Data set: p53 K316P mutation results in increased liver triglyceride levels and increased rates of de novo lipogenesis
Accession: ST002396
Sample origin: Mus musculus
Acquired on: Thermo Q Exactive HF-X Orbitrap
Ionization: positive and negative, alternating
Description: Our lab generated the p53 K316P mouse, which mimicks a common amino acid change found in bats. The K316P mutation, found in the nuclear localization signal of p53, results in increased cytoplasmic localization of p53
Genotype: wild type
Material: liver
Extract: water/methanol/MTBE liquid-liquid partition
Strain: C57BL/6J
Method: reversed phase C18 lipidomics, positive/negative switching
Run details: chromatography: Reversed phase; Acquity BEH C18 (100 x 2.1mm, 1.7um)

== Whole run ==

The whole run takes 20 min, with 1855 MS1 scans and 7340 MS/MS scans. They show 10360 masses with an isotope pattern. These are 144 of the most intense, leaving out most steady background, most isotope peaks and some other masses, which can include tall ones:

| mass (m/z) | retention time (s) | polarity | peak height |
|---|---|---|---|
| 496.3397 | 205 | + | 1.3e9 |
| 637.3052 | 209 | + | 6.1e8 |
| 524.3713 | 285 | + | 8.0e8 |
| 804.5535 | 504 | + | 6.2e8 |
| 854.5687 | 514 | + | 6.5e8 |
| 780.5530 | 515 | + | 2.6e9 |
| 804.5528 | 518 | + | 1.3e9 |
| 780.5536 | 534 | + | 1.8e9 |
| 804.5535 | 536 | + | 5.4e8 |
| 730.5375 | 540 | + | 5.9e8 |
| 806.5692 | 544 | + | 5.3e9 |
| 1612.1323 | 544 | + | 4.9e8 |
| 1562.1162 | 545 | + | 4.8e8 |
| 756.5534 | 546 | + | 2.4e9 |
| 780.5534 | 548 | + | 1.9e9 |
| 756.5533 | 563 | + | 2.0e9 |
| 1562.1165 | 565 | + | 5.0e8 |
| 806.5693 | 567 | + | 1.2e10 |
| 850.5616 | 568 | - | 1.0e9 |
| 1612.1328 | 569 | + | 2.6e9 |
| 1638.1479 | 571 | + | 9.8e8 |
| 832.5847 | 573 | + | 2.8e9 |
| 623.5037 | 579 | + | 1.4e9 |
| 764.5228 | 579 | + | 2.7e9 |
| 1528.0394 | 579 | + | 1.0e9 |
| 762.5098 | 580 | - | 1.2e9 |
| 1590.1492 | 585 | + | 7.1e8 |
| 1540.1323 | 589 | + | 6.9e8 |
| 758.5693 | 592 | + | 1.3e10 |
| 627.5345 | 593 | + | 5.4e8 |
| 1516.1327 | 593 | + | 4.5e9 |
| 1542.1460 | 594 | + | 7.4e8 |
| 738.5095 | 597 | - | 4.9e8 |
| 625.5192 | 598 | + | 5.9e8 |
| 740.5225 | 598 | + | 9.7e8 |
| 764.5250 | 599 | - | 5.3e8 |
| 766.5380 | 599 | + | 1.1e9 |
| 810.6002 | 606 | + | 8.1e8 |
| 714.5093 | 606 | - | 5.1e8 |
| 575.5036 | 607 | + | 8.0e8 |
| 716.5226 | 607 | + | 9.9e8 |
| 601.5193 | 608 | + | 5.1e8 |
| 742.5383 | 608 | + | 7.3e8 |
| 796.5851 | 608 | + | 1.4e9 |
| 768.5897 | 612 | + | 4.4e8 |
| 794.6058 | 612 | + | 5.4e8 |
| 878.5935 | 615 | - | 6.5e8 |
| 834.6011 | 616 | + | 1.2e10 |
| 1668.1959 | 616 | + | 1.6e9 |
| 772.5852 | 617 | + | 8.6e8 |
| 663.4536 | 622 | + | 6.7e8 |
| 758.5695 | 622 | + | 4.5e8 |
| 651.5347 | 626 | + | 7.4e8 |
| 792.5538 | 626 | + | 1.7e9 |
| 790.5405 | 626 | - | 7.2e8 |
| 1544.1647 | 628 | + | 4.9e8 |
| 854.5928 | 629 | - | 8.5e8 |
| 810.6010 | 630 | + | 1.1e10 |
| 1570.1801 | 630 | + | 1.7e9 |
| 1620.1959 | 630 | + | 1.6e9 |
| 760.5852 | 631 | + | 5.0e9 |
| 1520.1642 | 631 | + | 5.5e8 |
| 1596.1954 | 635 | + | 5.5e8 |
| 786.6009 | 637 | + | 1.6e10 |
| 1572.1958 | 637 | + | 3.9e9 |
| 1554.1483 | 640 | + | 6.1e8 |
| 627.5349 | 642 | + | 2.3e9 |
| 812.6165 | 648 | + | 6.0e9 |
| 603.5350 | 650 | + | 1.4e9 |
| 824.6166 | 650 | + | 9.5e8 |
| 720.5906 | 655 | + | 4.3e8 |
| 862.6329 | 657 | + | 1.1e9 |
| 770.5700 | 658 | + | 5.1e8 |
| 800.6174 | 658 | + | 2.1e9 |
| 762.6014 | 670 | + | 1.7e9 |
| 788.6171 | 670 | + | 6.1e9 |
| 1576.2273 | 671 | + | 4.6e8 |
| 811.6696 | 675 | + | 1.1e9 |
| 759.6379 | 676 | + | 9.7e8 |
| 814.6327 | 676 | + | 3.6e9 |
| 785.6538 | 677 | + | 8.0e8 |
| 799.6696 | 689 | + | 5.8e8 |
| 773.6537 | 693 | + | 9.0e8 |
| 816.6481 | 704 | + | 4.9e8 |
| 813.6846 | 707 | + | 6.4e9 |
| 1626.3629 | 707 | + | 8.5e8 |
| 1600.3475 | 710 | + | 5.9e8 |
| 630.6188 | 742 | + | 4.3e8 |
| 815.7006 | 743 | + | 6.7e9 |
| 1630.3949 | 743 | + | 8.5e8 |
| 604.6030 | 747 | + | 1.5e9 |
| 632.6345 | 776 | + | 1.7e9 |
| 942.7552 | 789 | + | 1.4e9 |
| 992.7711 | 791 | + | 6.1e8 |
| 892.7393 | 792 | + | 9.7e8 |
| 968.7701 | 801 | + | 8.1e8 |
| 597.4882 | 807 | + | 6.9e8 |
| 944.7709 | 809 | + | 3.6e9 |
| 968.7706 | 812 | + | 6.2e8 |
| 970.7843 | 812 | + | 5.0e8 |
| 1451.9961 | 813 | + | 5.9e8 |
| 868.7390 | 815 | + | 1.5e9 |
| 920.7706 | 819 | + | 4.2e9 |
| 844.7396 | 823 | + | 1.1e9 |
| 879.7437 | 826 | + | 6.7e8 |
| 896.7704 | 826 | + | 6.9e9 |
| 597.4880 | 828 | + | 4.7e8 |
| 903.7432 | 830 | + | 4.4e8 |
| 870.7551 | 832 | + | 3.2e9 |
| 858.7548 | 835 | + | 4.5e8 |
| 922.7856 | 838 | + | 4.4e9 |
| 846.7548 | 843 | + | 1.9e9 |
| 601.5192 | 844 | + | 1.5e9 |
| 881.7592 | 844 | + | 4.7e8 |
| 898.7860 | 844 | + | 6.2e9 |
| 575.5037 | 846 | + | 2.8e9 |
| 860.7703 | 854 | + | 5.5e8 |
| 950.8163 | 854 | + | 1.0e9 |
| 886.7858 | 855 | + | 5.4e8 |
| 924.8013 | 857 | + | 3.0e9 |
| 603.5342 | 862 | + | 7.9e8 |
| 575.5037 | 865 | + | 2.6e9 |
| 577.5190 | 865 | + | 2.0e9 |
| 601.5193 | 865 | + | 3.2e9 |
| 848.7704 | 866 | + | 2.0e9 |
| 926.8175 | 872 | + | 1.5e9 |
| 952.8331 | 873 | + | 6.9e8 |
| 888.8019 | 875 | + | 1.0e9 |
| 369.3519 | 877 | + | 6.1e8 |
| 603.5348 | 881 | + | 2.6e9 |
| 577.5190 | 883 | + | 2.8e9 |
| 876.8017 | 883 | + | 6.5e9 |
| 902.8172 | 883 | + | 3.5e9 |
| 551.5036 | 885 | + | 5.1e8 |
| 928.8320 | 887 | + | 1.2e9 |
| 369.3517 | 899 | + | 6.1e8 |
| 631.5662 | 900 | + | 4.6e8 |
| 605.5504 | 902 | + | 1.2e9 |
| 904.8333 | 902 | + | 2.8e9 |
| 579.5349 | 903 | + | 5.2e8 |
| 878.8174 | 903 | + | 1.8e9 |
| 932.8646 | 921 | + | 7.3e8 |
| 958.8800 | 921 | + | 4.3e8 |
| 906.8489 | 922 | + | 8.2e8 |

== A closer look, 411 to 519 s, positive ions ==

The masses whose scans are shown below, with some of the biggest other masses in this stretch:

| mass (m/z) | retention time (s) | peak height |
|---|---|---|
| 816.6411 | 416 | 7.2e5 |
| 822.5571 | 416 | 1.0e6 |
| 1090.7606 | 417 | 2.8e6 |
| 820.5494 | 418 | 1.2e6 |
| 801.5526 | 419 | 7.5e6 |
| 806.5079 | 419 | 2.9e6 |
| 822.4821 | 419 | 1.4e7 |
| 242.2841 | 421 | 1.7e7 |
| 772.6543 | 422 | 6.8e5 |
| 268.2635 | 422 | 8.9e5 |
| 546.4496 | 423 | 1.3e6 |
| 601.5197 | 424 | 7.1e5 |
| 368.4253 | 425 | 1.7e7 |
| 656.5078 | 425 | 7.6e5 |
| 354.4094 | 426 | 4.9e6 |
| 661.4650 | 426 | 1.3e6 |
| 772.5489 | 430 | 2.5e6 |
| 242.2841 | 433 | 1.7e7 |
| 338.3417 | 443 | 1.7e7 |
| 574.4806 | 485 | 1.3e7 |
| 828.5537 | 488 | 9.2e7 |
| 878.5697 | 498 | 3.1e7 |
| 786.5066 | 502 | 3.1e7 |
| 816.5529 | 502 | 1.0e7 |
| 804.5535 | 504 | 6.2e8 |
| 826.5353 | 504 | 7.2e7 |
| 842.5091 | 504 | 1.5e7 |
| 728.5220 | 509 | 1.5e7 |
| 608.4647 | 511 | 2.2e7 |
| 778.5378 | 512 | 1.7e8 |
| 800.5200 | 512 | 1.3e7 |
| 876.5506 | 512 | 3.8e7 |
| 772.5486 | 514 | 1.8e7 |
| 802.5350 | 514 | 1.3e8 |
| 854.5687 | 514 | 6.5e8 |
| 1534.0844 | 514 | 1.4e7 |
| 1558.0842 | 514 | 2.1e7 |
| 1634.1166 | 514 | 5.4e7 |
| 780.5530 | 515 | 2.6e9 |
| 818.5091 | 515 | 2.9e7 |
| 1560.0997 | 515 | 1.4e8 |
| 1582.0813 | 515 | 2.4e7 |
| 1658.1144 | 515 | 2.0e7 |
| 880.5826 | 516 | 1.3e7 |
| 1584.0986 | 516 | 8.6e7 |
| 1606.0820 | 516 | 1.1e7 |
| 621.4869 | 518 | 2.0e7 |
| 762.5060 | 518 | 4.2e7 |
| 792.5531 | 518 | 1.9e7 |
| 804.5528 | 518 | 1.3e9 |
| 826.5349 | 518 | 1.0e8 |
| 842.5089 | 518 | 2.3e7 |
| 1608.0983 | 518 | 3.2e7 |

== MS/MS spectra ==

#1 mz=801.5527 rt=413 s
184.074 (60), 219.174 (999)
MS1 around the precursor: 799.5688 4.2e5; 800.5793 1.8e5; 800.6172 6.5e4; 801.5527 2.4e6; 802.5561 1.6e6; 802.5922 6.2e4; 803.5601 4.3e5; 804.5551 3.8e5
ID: Ion formula probably C48H73N4O6+.

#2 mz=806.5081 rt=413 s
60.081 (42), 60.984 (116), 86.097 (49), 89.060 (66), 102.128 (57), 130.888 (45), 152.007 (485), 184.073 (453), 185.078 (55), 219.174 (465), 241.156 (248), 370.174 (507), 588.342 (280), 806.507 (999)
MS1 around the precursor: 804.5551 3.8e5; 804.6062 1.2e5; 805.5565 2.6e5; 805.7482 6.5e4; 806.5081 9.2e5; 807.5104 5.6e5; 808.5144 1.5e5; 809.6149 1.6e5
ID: Appears at about the same time as scan 1, and the two masses fit one molecule, C48H69N3O6, as [M+NH4]+ there and [M+Na]+ here. From this scan alone: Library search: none. Formula: undetermined. By mass alone: 102.128 C6H16N+, 89.060 C4H9O2+, 86.097 C5H12N+, 60.081 C3H10N+.

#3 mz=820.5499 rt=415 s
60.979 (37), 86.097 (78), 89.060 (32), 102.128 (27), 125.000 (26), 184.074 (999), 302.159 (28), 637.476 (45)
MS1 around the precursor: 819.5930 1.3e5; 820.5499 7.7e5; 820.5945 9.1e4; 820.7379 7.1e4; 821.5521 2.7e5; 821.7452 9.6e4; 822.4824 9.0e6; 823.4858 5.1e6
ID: Fragments: 637.476 C41H66O3P+, 184.074 C5H15NO4P+, 86.097 C5H12N+. Likely the lipid PC 38:7;O (C46H78NO9P, [M+H]+).

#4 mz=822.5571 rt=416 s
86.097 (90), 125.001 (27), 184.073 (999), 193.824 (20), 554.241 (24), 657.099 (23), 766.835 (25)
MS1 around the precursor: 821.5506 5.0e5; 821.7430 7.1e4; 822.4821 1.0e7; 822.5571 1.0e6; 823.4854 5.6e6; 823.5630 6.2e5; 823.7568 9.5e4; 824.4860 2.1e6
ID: Likely the lipid PC 38:7;O (C46H78NO9P, [M+H]+). What was isolated is the M+2 isotope of that ion. The spectrum may be mixed.

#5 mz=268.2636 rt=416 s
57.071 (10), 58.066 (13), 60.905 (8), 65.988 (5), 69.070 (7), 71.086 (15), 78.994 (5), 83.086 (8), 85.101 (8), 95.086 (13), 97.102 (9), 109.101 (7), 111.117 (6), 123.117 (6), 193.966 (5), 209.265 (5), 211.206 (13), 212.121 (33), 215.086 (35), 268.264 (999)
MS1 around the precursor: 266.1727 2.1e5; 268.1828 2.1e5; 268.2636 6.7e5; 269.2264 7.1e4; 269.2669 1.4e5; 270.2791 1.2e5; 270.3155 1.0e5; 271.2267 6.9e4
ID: Assigned product ions: 95.086 C7H11+, 71.086 C5H11+, 58.066 C3H8N+. Ion formula C17H34NO+; adduct and structure open.

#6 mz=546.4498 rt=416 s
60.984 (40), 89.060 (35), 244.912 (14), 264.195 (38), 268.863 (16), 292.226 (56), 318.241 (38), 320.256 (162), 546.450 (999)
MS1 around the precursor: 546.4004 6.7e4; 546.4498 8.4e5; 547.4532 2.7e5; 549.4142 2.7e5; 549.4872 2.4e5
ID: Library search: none. Ranked ion formulas (unconfirmed): C32H61NNaO4+, score 0.11. By mass alone: 89.060 C4H9O2+.

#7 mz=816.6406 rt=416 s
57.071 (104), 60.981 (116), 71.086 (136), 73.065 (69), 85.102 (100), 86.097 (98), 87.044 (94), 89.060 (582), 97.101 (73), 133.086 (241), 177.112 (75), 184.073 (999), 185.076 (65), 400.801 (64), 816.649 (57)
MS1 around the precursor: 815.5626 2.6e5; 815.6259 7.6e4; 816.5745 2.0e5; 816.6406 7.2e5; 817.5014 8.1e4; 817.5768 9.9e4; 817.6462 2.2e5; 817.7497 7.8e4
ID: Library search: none. Formula: undetermined. By mass alone: 133.086 C6H13O3+, 89.060 C4H9O2+, 85.102 C6H13+, 71.086 C5H11+, 57.071 C4H9+.

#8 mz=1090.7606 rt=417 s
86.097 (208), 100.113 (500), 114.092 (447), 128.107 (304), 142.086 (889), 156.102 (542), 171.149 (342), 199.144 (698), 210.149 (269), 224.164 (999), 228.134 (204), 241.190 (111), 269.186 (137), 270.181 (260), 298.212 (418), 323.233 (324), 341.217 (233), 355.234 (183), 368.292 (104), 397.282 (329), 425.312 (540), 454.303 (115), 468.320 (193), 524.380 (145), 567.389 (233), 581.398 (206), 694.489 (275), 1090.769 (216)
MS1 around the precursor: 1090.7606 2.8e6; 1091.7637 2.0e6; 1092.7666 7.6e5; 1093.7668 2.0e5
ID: Fragment formulas: 298.212 C11H24N9O+, 199.144 C10H19N2O2+, 156.102 C8H14NO2+, 142.086 C7H12NO2+, 114.092 C6H12NO+, 100.113 C6H14N+. Likely formula C55H99N11O11 ([M+H]+, ion C55H100N11O11+).
Structure candidates for C55H99N11O11 [M+H]+, most likely first:
- CCC1NC(=O)CN(C)C(=O)C(C(C)C)N(C)C(=O)C(CC(C)C)N(C)C(=O)C(CC(C)C)N(C)C(=O)C(C)NC(=O)C(C)NC(=O)C(CC(C)C)N(C)C(=O)C(C(C)C)NC(=O)C(CC(C)C)N(C)C(=O)CN(C)C1=O: 0.17
- something else: 0.83

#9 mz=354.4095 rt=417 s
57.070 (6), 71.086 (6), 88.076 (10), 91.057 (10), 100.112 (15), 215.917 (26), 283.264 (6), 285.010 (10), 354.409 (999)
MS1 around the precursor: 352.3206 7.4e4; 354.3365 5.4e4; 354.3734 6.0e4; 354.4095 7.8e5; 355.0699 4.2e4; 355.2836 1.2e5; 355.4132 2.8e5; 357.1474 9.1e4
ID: Ion formula probably C24H52N+. This scan alone may not settle the call.

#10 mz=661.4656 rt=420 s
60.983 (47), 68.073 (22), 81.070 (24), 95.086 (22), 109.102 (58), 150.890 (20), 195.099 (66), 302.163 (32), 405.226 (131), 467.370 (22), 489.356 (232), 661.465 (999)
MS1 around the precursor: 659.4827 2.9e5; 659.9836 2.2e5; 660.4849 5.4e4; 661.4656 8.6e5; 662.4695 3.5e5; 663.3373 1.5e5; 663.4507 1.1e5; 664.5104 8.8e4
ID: Fragment formulas: 489.356 C28H50NaO5+, 405.226 C21H34NaO6+, 195.099 C9H16NaO3+. Ion formula probably C37H66NaO8+.

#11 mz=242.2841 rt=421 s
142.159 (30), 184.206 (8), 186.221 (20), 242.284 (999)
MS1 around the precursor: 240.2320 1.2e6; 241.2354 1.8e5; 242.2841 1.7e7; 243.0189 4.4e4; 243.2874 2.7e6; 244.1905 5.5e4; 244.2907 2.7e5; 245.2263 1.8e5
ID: Fragment formulas: 186.221 C12H28N+, 142.159 C9H20N+. Likely Tetrabutylammonium, CCCC[N+](CCCC)(CCCC)CCCC or a close isomer (C16H36N, [M]+). Likely class: Organonitrogen compounds.
Structure candidates for C16H36N [M]+, most likely first:
- Tetrabutylammonium, CCCC[N+](CCCC)(CCCC)CCCC: 0.48
- something else: 0.52

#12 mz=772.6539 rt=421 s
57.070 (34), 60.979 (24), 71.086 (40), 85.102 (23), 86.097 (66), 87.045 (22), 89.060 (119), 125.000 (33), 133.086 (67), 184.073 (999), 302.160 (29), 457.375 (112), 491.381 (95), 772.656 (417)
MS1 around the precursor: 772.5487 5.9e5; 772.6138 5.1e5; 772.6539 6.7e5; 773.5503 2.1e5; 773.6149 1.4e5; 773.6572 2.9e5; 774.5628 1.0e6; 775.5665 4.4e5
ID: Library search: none. Formula: undetermined. By mass alone: 89.060 C4H9O2+, 86.097 C5H12N+. The spectrum may be mixed.

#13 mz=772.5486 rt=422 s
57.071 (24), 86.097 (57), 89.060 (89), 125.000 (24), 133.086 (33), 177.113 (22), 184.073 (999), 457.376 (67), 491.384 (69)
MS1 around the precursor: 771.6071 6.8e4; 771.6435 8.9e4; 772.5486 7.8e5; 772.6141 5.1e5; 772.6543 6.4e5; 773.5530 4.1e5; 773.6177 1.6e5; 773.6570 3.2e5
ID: Likely the lipid PC 34:3;O (C42H78NO9P, [M+H]+). This scan alone may not settle the call. The spectrum may be mixed.

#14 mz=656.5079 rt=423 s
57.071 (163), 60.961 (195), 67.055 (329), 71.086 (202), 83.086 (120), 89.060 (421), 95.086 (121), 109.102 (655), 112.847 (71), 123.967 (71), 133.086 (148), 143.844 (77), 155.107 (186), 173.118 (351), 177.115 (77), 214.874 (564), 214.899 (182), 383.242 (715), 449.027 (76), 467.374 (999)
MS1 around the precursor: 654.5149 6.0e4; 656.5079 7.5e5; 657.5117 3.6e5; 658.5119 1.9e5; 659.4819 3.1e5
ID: Fragment formulas: 467.374 C28H51O5+, 173.118 C9H17O3+, 109.102 C8H13+, 67.055 C5H7+. Ion formula probably C37H70NO8+.

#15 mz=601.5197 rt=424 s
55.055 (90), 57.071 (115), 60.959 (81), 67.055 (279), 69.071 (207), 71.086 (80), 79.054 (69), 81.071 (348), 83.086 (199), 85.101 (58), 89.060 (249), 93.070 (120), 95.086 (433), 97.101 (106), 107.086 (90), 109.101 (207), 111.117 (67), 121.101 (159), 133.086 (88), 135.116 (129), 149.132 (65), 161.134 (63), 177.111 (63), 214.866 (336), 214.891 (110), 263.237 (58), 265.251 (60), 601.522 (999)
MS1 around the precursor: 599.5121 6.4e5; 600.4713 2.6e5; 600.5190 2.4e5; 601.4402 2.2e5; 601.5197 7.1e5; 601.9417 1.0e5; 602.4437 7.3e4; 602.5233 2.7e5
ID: Fragment formulas: 109.101 C8H13+, 95.086 C7H11+, 83.086 C6H11+, 81.071 C6H9+, 69.071 C5H9+, 67.055 C5H7+. Likely formula C39H70O5 ([M+H-H2O]+, ion C39H69O4+). Likely class: Glycerolipids.

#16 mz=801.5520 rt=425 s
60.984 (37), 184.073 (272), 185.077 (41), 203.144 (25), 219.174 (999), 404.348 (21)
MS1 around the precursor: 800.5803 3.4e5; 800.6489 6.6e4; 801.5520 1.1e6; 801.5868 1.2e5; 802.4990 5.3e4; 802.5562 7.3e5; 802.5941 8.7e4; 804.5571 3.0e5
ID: Ion formula probably C48H73N4O6+.

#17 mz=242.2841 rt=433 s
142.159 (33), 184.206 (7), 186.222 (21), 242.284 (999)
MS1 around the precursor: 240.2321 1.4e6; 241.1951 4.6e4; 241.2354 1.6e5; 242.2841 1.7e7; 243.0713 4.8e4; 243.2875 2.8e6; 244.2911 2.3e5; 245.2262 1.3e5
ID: Likely Tetrabutylammonium, CCCC[N+](CCCC)(CCCC)CCCC or a close isomer (C16H36N, [M]+). Likely class: Organonitrogen compounds.
Structure candidates for C16H36N [M]+, most likely first:
- Tetrabutylammonium, CCCC[N+](CCCC)(CCCC)CCCC: 0.48
- something else: 0.52

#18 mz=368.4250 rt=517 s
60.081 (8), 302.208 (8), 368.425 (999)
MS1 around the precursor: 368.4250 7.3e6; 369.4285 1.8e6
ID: Ion formula probably C25H54N+.

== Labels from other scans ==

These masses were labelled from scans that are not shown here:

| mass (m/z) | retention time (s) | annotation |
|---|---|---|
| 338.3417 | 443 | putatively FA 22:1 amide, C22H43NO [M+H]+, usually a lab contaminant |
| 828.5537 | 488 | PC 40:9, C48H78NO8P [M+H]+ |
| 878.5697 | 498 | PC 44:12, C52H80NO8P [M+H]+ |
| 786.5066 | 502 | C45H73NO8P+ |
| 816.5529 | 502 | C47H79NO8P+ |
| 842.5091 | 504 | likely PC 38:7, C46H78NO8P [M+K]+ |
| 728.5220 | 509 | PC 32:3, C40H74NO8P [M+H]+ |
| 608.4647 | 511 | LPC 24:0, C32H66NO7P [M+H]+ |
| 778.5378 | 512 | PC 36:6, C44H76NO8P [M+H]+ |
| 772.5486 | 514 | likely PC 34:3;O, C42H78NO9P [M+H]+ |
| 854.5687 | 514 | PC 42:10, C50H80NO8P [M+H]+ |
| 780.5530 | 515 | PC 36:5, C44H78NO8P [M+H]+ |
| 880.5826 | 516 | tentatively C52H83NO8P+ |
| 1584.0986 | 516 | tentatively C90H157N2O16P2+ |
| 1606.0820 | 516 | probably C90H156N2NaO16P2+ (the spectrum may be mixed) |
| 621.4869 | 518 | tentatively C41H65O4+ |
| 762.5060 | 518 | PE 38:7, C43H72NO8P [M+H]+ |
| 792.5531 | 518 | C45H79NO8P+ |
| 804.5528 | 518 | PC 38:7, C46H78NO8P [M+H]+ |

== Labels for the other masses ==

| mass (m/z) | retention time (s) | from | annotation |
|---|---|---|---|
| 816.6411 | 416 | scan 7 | unlabelled |
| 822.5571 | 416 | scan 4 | perhaps an isotope peak of C46H79NO9P+ |
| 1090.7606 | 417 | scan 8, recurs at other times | probably C55H99N11O11 [M+H]+ (perhaps background, or a peak's tail) |
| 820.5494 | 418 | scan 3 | likely PC 38:7;O, C46H78NO9P [M+H]+ |
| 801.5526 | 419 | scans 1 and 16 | tentatively C48H73N4O6+, which with 806.5079 and 822.4821 fits [M+NH4]+ of C48H69N3O6 |
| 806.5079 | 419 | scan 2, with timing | probably [M+Na]+ of the molecule that gives 801.5526 (tentatively C48H69N3O6) |
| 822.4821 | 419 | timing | probably [M+K]+ of the molecule that gives 801.5526 (tentatively C48H69N3O6) |
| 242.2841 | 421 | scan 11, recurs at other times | likely Tetrabutylammonium or an isomer, C16H36N [M]+, usually a lab contaminant (perhaps background, or a peak's tail) |
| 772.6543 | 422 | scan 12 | unlabelled |
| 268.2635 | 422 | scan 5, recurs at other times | C17H34NO+ (perhaps background, or a peak's tail) |
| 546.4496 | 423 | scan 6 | unlabelled |
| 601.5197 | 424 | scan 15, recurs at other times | probably C39H70O5 [M+H-H2O]+ (perhaps background, or a peak's tail) |
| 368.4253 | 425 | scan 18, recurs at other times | tentatively C25H54N+ (perhaps background, or a peak's tail) |
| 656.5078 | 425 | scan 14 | tentatively C37H70NO8+ |
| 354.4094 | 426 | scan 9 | tentatively C24H52N+ |
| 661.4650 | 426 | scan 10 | tentatively C37H66NaO8+ |
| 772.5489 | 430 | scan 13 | likely PC 34:3;O, C42H78NO9P [M+H]+ (the spectrum may be mixed) |
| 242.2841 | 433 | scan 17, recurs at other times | likely Tetrabutylammonium or an isomer, C16H36N [M]+, usually a lab contaminant (perhaps background, or a peak's tail) |
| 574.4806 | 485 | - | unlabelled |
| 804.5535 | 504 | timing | probably [M+H]+ of the molecule that gives 842.5091 (likely PC 38:7) |
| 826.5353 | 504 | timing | probably [M+Na]+ of the molecule that gives 842.5091 (likely PC 38:7) |
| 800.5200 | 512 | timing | probably [M+Na]+ of the molecule that gives 778.5378 (PC 36:6) |
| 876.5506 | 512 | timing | probably [M+Na]+ of the molecule that gives 854.5687 (PC 42:10) |
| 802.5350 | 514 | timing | probably [M+Na]+ of the molecule that gives 780.5530 (PC 36:5) |
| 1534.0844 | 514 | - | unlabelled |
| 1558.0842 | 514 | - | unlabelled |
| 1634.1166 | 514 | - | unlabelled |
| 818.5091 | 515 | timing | probably [M+K]+ of the molecule that gives 780.5530 (PC 36:5) |
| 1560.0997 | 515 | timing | probably [2M+H]+ of the molecule that gives 780.5530 (PC 36:5) |
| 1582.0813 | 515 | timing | probably [2M+Na]+ of the molecule that gives 780.5530 (PC 36:5) |
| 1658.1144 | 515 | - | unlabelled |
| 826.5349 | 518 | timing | probably [M+Na]+ of the molecule that gives 804.5528 (PC 38:7) |
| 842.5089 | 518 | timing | probably [M+K]+ of the molecule that gives 804.5528 (PC 38:7) |
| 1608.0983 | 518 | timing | probably [2M+H]+ of the molecule that gives 804.5528 (PC 38:7) |

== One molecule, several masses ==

- At 419 s, 3 masses probably come from one molecule, C48H69N3O6: 801.5526 [M+NH4]+, 806.5079 [M+Na]+ and 822.4821 [M+K]+.
- At 504 s, 3 masses probably come from one molecule, likely PC 38:7 (C46H78NO8P): 842.5091 [M+K]+, 804.5535 [M+H]+ and 826.5353 [M+Na]+.
- At 512 s, 2 masses probably come from one molecule, PC 36:6 (C44H76NO8P): 778.5378 [M+H]+ and 800.5200 [M+Na]+.
- At 514 s, 2 masses probably come from one molecule, PC 42:10 (C50H80NO8P): 854.5687 [M+H]+ and 876.5506 [M+Na]+.
- At 515 s, 5 masses probably come from one molecule, PC 36:5 (C44H78NO8P): 780.5530 [M+H]+, 802.5350 [M+Na]+, 818.5091 [M+K]+, 1560.0997 [2M+H]+ and 1582.0813 [2M+Na]+.
- At 518 s, 4 masses probably come from one molecule, PC 38:7 (C46H78NO8P): 804.5528 [M+H]+, 826.5349 [M+Na]+, 842.5089 [M+K]+ and 1608.0983 [2M+H]+.